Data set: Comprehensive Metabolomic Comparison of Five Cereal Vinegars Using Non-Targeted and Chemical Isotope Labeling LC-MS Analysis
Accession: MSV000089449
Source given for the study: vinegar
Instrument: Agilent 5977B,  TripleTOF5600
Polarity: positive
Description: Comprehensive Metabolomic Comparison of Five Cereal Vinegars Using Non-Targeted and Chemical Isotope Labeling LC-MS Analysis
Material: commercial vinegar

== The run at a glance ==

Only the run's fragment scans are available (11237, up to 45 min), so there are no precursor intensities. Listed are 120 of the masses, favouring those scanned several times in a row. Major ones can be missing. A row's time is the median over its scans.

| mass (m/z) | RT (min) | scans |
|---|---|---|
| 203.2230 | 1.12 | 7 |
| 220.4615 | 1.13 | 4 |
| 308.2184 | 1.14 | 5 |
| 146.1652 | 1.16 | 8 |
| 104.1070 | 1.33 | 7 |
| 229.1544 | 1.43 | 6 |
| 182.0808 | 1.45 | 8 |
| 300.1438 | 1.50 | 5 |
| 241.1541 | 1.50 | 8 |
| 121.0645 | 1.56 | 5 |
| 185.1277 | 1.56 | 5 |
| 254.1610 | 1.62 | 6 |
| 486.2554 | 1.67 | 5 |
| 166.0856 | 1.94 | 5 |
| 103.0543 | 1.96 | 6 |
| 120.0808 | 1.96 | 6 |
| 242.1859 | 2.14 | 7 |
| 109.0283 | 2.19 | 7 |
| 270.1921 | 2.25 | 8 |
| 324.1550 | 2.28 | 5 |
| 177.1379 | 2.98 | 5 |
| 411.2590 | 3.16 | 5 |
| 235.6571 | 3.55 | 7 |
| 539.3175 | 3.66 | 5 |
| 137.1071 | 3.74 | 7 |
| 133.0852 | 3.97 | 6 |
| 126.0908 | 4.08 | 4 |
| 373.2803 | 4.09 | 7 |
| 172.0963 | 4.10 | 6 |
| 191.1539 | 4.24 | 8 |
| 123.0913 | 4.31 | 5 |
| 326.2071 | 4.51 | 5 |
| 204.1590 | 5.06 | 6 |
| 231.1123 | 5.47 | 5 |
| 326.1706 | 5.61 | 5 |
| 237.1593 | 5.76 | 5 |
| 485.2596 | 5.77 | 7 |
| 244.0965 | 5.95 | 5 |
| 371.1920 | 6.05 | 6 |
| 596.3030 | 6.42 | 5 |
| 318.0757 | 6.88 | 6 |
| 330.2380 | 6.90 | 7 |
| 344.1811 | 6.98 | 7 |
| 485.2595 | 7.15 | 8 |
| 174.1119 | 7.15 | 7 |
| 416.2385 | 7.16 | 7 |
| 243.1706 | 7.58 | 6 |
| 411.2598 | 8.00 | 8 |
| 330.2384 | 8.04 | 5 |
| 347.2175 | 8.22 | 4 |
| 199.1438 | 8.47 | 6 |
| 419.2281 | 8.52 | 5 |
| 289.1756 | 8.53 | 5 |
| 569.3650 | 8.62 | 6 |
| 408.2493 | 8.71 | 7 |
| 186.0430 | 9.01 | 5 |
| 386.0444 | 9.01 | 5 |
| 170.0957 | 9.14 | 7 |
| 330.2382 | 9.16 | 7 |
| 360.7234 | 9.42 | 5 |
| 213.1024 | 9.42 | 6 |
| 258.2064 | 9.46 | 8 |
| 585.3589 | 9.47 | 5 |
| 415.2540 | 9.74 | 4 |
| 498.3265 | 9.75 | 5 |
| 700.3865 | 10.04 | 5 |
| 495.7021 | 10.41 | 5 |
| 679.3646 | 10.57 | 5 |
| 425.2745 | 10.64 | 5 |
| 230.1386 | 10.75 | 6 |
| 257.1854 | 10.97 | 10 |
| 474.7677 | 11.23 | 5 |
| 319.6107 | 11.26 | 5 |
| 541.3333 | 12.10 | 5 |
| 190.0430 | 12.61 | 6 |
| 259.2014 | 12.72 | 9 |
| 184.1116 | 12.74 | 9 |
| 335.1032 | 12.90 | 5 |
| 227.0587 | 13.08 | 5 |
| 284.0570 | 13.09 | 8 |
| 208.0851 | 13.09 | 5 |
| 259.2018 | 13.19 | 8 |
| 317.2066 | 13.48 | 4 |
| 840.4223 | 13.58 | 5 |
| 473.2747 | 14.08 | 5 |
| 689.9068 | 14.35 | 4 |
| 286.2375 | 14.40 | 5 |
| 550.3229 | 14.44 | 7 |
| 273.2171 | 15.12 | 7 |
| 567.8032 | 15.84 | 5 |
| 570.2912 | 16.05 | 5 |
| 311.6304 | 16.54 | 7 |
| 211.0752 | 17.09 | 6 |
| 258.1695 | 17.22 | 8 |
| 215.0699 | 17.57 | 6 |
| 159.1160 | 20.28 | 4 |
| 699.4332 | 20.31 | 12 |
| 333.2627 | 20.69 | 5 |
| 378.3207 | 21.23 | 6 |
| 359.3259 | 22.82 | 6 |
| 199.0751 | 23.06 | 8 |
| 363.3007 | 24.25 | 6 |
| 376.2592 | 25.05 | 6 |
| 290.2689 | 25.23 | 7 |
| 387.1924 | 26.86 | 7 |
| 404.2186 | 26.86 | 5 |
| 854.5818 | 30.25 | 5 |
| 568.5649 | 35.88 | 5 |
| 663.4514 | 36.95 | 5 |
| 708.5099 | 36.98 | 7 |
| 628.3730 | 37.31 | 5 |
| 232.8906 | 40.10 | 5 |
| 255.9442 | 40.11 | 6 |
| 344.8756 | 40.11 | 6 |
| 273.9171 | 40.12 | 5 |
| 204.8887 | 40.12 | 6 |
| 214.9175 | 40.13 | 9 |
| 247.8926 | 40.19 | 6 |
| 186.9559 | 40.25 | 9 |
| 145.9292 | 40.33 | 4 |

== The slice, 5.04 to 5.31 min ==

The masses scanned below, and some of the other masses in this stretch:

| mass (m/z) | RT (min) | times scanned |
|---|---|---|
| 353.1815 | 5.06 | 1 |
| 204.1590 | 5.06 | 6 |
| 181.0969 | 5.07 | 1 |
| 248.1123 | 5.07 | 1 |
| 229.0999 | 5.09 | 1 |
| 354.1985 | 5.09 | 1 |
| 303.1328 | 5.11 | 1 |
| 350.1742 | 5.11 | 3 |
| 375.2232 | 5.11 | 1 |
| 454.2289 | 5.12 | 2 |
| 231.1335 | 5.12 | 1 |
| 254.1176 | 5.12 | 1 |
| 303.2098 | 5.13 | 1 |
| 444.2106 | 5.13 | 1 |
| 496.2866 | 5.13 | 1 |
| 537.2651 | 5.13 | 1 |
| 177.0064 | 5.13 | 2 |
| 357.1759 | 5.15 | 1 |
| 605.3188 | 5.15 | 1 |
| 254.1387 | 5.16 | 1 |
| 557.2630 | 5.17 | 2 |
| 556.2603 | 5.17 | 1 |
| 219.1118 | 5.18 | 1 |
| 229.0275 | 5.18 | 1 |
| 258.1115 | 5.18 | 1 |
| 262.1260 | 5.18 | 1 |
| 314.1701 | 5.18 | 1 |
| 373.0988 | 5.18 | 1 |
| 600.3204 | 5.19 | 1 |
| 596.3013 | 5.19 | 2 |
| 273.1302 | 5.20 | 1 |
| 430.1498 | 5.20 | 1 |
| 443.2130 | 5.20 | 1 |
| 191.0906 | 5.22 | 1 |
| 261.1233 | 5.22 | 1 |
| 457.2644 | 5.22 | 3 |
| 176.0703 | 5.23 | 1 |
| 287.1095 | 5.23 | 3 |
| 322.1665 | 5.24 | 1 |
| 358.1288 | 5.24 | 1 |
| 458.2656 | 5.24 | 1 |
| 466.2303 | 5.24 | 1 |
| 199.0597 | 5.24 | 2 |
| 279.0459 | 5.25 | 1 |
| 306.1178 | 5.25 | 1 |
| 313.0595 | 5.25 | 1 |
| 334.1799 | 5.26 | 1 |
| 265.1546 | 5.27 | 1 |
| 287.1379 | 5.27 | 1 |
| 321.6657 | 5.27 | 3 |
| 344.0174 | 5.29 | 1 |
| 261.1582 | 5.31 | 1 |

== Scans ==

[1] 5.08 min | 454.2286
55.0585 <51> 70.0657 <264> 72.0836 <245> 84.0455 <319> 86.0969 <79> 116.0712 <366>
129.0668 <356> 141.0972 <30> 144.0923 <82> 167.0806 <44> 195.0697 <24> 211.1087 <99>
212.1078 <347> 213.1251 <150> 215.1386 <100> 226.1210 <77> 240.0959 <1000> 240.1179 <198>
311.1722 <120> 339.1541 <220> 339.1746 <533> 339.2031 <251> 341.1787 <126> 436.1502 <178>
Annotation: Ion C20H32N5O7+, likely [M+H]+ of C20H31N5O7; structure open. Estimated probability 0.91.
Peaks: 339.2031 = C16H27N4O4+ | 311.1722 = C14H23N4O4+ | 240.1179 = C7H18N3O6+ | 215.1386 = C10H19N2O3+ | 213.1251 = C10H17N2O3+ | 212.1078 = C14H14NO+ | 211.1087 = C10H15N2O3+ | 129.0668 = C5H9N2O2+ | 116.0712 = C5H10NO2+ | 86.0969 = C5H12N+ | 84.0455 = C4H6NO+ | 70.0657 = C4H8N+
Ranked candidates for C20H31N5O7 [M+H]+: CC(C)C(NC(=O)C(CCC(N)=O)NC(=O)C1CCC(=O)N1)C(=O)N1CCCC1C(=O)O (in silico): 0.17 | something else: 0.83

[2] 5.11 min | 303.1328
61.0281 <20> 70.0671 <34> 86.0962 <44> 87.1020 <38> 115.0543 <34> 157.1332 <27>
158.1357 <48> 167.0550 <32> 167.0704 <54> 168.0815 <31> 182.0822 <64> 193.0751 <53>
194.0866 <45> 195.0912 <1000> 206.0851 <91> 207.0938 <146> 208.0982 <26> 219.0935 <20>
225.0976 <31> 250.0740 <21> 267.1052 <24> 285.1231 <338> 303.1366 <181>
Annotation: Tentatively Aspergillspin B, OCC(O)C(O)CC(O)c1nccc2c1[nH]c1ccccc12 or a related isomer (C16H18N2O4, [M+H]+). Estimated probability 0.52.
Peaks: 303.1366 = C16H19N2O4+ (precursor) | 285.1231 = C16H17N2O3+ (loss of H2O) | 195.0912 = C13H11N2+ | 193.0751 = C13H9N2+ | 182.0822 = C9H12NO3+ | 167.0704 = C9H11O3+ | 86.0962 = C5H12N+
Ranked candidates for C16H18N2O4 [M+H]+: Aspergillspin B, OCC(O)C(O)CC(O)c1nccc2c1[nH]c1ccccc12: 0.35 | something else: 0.65

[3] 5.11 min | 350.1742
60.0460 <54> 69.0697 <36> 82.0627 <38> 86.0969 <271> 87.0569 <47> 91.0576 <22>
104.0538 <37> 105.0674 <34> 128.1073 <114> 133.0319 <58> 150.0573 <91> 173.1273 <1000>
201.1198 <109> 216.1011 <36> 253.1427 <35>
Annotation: Ion C14H28N3O5S+, likely [M+H]+ of C14H27N3O5S; structure open.

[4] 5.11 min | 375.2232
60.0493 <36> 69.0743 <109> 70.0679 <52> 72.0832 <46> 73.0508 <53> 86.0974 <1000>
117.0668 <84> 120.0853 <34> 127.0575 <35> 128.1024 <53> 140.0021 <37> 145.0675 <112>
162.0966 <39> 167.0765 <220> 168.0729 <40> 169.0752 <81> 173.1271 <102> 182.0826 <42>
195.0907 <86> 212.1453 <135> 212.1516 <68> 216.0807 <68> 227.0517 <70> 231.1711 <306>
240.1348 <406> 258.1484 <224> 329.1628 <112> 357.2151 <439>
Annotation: Ion formula probably C16H31N4O6+. Estimated probability 0.65.
Peaks: 357.2151 = C16H29N4O5+ (loss of H2O) | 240.1348 = C11H18N3O3+ | 231.1711 = C11H23N2O3+ | 195.0907 = C13H11N2+ | 182.0826 = C9H12NO3+ | 169.0752 = C11H9N2+ | 117.0668 = C4H9N2O2+ | 86.0974 = C5H12N+

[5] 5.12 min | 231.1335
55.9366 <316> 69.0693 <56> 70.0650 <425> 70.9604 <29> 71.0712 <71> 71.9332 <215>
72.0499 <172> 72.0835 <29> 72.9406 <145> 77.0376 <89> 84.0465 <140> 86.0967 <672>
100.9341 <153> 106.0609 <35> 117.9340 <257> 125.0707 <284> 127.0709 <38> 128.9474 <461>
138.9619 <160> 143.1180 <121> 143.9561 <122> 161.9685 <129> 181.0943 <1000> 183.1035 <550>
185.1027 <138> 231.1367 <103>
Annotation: Ion formula probably C10H19N2O4+. The call may need more than this one scan. Some main peaks are unassigned, so the spectrum may be mixed.

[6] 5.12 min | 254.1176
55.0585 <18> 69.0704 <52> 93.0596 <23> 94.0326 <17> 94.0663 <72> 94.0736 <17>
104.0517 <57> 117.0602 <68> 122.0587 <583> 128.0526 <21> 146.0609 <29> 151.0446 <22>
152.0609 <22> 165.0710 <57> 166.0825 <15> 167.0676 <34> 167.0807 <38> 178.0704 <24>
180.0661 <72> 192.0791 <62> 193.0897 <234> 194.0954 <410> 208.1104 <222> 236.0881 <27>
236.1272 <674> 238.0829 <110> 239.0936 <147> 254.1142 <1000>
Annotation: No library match. No confident formula. Small ions: 94.0663 C6H8N+, 69.0704 C5H9+.

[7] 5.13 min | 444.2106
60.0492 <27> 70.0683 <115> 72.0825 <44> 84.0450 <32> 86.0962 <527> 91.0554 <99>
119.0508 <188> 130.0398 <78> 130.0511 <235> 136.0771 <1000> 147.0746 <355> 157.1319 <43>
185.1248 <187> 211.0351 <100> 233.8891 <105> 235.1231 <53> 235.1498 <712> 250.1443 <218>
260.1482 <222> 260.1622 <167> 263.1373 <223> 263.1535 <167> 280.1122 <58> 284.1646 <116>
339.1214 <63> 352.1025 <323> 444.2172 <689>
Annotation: Ion C23H30N3O6+, likely [M+H]+ of C23H29N3O6; structure open. Estimated probability 0.74.
Peaks: 444.2172 = C23H30N3O6+ (precursor) | 284.1646 = C18H22NO2+ | 280.1122 = C21H14N+ | 263.1535 = C18H19N2+ | 260.1482 = C12H22NO5+ | 250.1443 = C14H20NO3+ | 235.1498 = C18H19+ | 235.1231 = C16H15N2+ | 211.0351 = C8H7N2O5+ | 130.0511 = C5H8NO3+ | 130.0398 = C7H4N3+ | 91.0554 = C7H7+ | 86.0962 = C5H12N+
Ranked candidates for C23H29N3O6 [M+H]+: Tyr-Val-Tyr, CC(C)C(NC(=O)C(N)Cc1ccc(O)cc1)C(=O)NC(Cc1ccc(O)cc1)C(=O)O: 0.20 | Val-Tyr-Tyr, CC(C)C(N)C(=O)NC(Cc1ccc(O)cc1)C(=O)NC(Cc1ccc(O)cc1)C(=O)O: 0.06 | Tyr-Tyr-Val, CC(C)C(NC(=O)C(Cc1ccc(O)cc1)NC(=O)C(N)Cc1ccc(O)cc1)C(=O)O: 0.04 | something else: 0.70

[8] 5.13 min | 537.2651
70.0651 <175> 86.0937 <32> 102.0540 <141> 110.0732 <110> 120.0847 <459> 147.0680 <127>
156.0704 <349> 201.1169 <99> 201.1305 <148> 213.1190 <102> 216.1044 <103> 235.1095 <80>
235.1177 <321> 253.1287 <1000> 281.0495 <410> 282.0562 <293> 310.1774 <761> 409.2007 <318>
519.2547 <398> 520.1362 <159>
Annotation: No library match. No confident formula. Precursor loses H2O to 519.2547. Small ions: 70.0651 C4H8N+. Commonly read as 70.0651 (proline immonium), though other structures fit.

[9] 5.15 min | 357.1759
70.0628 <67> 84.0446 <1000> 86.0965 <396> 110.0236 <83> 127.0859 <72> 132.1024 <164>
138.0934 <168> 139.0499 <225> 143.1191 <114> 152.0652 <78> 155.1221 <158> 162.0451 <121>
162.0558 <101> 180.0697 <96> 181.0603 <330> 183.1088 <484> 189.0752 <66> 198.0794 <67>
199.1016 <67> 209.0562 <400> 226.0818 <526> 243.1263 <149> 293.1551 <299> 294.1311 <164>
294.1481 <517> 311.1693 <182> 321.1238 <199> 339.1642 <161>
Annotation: Ion C15H25N4O6+, likely [M+H]+ of C15H24N4O6; structure open. Estimated probability 0.92.
Peaks: 294.1311 = C13H18N4O4+• | 226.0818 = C9H12N3O4+ | 209.0562 = C9H9N2O4+ | 189.0752 = C8H13O5+ | 183.1088 = C4H15N4O4+ | 181.0603 = C8H9N2O3+ | 162.0558 = C9H8NO2+ | 143.1191 = C7H15N2O+ | 139.0499 = C6H7N2O2+ | 132.1024 = C6H14NO2+ | 127.0859 = C6H11N2O+ | 110.0236 = C5H4NO2+ | 86.0965 = C5H12N+ | 84.0446 = C4H6NO+

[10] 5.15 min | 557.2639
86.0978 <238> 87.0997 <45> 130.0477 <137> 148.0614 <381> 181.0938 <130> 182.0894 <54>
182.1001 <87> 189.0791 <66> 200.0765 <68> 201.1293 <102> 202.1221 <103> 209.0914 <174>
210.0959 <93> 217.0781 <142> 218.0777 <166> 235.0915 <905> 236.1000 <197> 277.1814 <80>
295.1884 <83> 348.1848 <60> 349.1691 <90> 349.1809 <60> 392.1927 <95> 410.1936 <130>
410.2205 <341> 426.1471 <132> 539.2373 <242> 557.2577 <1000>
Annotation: Ion C24H38N5O10+, likely [M+H]+ of C24H37N5O10; structure open. What was isolated is the M+1 isotope of that ion. Estimated probability 0.88.

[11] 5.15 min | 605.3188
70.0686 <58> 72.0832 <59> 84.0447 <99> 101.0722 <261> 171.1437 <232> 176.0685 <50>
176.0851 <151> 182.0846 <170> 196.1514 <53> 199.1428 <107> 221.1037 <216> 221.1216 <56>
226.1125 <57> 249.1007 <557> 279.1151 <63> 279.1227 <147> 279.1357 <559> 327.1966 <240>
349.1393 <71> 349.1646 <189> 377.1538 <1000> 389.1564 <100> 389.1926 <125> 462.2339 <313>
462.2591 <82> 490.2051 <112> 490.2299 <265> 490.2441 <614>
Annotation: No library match. No confident formula. Small ions: 101.0722 C4H9N2O+, 84.0447 C4H6NO+.

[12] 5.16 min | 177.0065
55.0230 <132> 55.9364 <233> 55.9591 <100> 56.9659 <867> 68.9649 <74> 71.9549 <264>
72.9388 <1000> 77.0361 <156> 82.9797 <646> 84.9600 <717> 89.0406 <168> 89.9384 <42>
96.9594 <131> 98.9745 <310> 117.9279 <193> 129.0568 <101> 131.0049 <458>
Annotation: Likely inorganic or metal-containing ion. Estimated probability 0.80.

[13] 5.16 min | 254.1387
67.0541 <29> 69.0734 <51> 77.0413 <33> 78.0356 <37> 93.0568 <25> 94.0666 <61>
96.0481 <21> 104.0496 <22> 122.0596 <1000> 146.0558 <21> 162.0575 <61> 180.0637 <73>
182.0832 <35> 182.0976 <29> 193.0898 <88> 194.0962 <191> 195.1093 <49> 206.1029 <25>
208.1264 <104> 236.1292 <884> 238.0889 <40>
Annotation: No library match. Formula candidates: C13H20NO4+, score 0.92. Top candidate: [M+H]+ of C13H19NO4. Under C13H20NO4+: assigned ions: 236.1292 C13H18NO3+, 122.0596 C7H8NO+. Precursor loses H2O to 236.1292.

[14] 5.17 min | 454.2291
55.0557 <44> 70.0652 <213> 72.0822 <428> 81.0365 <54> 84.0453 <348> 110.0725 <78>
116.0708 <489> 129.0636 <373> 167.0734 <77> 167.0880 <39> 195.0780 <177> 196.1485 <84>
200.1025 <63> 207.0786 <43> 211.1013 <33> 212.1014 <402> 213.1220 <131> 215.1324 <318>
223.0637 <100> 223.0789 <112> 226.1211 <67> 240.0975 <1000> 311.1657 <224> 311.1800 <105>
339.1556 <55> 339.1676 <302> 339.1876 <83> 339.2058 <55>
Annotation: Ion C20H32N5O7+, likely [M+H]+ of C20H31N5O7; structure open. Estimated probability 0.95.
Peaks: 339.1876 = C12H27N4O7+ | 339.1676 = C15H23N4O5+ | 339.1556 = C16H23N2O6+ | 240.0975 = C10H14N3O4+ | 223.0637 = C14H9NO2+• | 215.1324 = C14H17NO+• | 213.1220 = C8H15N5O2+• | 200.1025 = C8H14N3O3+ | 195.0780 = C9H11N2O3+ | 116.0708 = C5H10NO2+ | 84.0453 = C4H6NO+ | 70.0652 = C4H8N+
Ranked candidates for C20H31N5O7 [M+H]+: CC(C)C(NC(=O)C(CCC(N)=O)NC(=O)C1CCC(=O)N1)C(=O)N1CCCC1C(=O)O (in silico): 0.17 | something else: 0.83

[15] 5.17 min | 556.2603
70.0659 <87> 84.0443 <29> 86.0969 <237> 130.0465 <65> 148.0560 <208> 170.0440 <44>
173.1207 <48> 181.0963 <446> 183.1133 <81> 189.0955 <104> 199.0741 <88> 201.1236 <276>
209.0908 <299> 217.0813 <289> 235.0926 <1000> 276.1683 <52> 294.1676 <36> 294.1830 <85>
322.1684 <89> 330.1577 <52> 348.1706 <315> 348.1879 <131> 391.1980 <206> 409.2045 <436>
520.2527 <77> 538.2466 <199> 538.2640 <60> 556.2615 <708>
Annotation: Ion C24H38N5O10+, likely [M+H]+ of C24H37N5O10; structure open. Estimated probability 0.96.
Peaks: 556.2615 = C24H38N5O10+ (precursor) | 348.1879 = C13H26N5O6+ | 348.1706 = C21H22N3O2+ | 330.1577 = C16H20N5O3+ | 276.1683 = C10H22N5O4+ | 235.0926 = C8H15N2O6+ | 217.0813 = C8H13N2O5+ | 201.1236 = C9H17N2O3+ | 183.1133 = C9H15N2O2+ | 86.0969 = C5H12N+ | 70.0659 = C4H8N+

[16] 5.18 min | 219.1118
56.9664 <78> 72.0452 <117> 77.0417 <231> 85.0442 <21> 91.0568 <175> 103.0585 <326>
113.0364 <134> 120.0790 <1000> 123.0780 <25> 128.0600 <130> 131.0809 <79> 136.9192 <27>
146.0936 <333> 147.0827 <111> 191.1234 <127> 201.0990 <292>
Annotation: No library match. No confident formula. Small ions: 72.0452 C3H6NO+.

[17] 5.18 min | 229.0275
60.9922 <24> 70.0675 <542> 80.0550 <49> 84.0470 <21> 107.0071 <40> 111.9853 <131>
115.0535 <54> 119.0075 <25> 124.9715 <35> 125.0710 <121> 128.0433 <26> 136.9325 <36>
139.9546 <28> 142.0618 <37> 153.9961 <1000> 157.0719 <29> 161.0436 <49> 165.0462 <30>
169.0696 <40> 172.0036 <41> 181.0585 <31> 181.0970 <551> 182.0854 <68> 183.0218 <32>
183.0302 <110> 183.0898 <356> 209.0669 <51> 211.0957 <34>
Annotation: Ion formula probably C8H9N2O4S+. The call may need more than this one scan. Some main peaks are unassigned, so the spectrum may be mixed.

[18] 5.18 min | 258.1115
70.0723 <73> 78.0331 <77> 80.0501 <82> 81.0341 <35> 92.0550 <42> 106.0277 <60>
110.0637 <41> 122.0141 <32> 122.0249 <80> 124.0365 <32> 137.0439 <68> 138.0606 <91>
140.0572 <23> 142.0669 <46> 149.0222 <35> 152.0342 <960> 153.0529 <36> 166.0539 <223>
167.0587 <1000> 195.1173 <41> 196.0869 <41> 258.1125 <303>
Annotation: Ion formula probably C15H16NO3+. Estimated probability 0.69.
Peaks: 258.1125 = C15H16NO3+ (precursor) | 167.0587 = C8H9NO3+• | 152.0342 = C7H6NO3+ | 122.0249 = C6H4NO2+ | 80.0501 = C5H6N+ | 78.0331 = C5H4N+

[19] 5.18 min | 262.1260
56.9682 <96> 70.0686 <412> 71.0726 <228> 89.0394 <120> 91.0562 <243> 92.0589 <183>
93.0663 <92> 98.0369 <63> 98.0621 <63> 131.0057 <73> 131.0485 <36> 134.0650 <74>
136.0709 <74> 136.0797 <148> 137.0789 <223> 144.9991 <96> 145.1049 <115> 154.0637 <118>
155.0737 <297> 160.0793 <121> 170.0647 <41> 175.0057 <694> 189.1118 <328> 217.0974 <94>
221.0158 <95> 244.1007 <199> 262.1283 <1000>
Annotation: Ion formula probably C14H17N2O3+. What was isolated is the M+1 isotope of that ion.

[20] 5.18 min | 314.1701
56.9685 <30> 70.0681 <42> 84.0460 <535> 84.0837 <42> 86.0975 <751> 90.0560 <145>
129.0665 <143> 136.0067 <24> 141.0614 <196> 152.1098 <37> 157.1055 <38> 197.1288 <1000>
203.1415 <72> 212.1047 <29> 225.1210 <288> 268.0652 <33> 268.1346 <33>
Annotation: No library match. No confident formula. Small ions: 90.0560 C3H8NO2+, 86.0975 C5H12N+. Commonly read as 86.0975 (leucine or isoleucine immonium), though other structures fit.

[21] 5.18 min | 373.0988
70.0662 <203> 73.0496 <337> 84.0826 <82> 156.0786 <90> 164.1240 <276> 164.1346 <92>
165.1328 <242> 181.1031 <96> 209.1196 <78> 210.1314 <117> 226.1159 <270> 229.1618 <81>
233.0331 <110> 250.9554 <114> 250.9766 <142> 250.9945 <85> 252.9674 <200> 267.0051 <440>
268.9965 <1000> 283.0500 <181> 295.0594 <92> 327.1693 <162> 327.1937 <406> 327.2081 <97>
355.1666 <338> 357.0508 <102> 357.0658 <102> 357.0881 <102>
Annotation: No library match. No confident formula. Small ions: 70.0662 C4H8N+. Commonly read as 70.0662 (proline immonium), though other structures fit.

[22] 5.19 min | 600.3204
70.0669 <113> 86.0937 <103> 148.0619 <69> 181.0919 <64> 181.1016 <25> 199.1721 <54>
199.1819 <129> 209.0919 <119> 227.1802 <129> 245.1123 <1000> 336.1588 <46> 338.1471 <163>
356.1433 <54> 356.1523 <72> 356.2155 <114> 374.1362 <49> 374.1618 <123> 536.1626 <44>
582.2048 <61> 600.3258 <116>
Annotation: Ion C27H46N5O10+, likely [M+H]+ of C27H45N5O10; structure open. Estimated probability 0.95.
Peaks: 600.3258 = C27H46N5O10+ (precursor) | 356.2155 = C12H30N5O7+ | 227.1802 = C17H23+ | 209.0919 = C10H13N2O3+ | 199.1819 = C11H23N2O+ | 148.0619 = C6H6N5+

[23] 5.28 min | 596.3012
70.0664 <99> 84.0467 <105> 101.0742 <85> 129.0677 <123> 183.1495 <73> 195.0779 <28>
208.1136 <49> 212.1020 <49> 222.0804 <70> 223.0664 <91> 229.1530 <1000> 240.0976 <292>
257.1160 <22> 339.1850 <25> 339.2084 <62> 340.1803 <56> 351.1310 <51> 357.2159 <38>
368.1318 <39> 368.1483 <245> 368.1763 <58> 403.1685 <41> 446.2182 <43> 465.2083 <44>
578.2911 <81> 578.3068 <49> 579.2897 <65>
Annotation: Ion C26H42N7O9+, likely [M+H]+ of C26H41N7O9; structure open. This scan alone may not settle the call. Estimated probability 0.89.
Peaks: 578.2911 = C26H40N7O8+ (loss of H2O) | 465.2083 = C20H29N6O7+ | 368.1763 = C12H26N5O8+ | 351.1310 = C15H19N4O6+ | 340.1803 = C23H22N3+ | 339.2084 = C21H27N2O2+ | 240.0976 = C10H14N3O4+ | 208.1136 = C15H14N+ | 183.1495 = C10H19N2O+

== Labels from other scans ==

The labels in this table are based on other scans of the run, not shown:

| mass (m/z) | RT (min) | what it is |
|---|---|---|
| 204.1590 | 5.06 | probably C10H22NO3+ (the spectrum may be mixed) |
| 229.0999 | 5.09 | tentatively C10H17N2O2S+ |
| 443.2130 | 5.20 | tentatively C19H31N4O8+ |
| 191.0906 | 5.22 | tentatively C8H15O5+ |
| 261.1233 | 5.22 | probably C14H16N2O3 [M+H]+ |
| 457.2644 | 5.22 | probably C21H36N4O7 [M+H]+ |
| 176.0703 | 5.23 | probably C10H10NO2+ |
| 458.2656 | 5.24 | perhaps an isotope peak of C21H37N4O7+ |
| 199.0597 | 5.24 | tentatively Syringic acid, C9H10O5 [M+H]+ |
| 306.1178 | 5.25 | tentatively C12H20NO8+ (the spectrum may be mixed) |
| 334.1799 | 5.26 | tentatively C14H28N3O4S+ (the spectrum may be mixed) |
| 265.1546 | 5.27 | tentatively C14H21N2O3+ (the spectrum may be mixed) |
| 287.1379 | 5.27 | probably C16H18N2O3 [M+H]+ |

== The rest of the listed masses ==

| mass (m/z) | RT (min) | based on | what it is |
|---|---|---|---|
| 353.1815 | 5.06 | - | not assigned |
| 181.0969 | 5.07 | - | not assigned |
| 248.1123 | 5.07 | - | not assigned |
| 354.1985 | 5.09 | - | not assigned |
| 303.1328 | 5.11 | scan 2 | tentatively Aspergillspin B or an isomer, C16H18N2O4 [M+H]+ |
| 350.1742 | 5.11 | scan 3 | probably C14H27N3O5S [M+H]+ |
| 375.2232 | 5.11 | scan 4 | tentatively C16H31N4O6+ |
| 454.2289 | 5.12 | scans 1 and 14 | probably C20H31N5O7 [M+H]+ |
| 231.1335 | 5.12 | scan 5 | tentatively C10H19N2O4+ (the spectrum may be mixed) |
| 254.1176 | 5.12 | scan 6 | not assigned |
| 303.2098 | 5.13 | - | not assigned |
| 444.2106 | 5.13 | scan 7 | probably C23H29N3O6 [M+H]+ |
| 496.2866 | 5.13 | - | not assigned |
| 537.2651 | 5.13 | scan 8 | not assigned |
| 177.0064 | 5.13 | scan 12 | probably an inorganic or metal-containing ion |
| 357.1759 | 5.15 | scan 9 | probably C15H24N4O6 [M+H]+ |
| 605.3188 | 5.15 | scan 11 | not assigned |
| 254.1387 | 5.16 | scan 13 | not assigned |
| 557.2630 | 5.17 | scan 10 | perhaps an isotope peak of C24H38N5O10+ |
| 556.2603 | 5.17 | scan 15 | probably C24H37N5O10 [M+H]+ |
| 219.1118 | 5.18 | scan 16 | not assigned |
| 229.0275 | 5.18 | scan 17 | tentatively C8H9N2O4S+ (the spectrum may be mixed) |
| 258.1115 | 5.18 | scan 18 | tentatively C15H16NO3+ |
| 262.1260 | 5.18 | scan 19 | perhaps an isotope peak of C14H17N2O3+ |
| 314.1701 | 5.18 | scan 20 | not assigned |
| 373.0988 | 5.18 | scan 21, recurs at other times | not assigned (perhaps background, or a peak's tail) |
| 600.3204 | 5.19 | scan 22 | probably C27H45N5O10 [M+H]+ |
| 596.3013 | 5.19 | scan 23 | probably C26H41N7O9 [M+H]+ |
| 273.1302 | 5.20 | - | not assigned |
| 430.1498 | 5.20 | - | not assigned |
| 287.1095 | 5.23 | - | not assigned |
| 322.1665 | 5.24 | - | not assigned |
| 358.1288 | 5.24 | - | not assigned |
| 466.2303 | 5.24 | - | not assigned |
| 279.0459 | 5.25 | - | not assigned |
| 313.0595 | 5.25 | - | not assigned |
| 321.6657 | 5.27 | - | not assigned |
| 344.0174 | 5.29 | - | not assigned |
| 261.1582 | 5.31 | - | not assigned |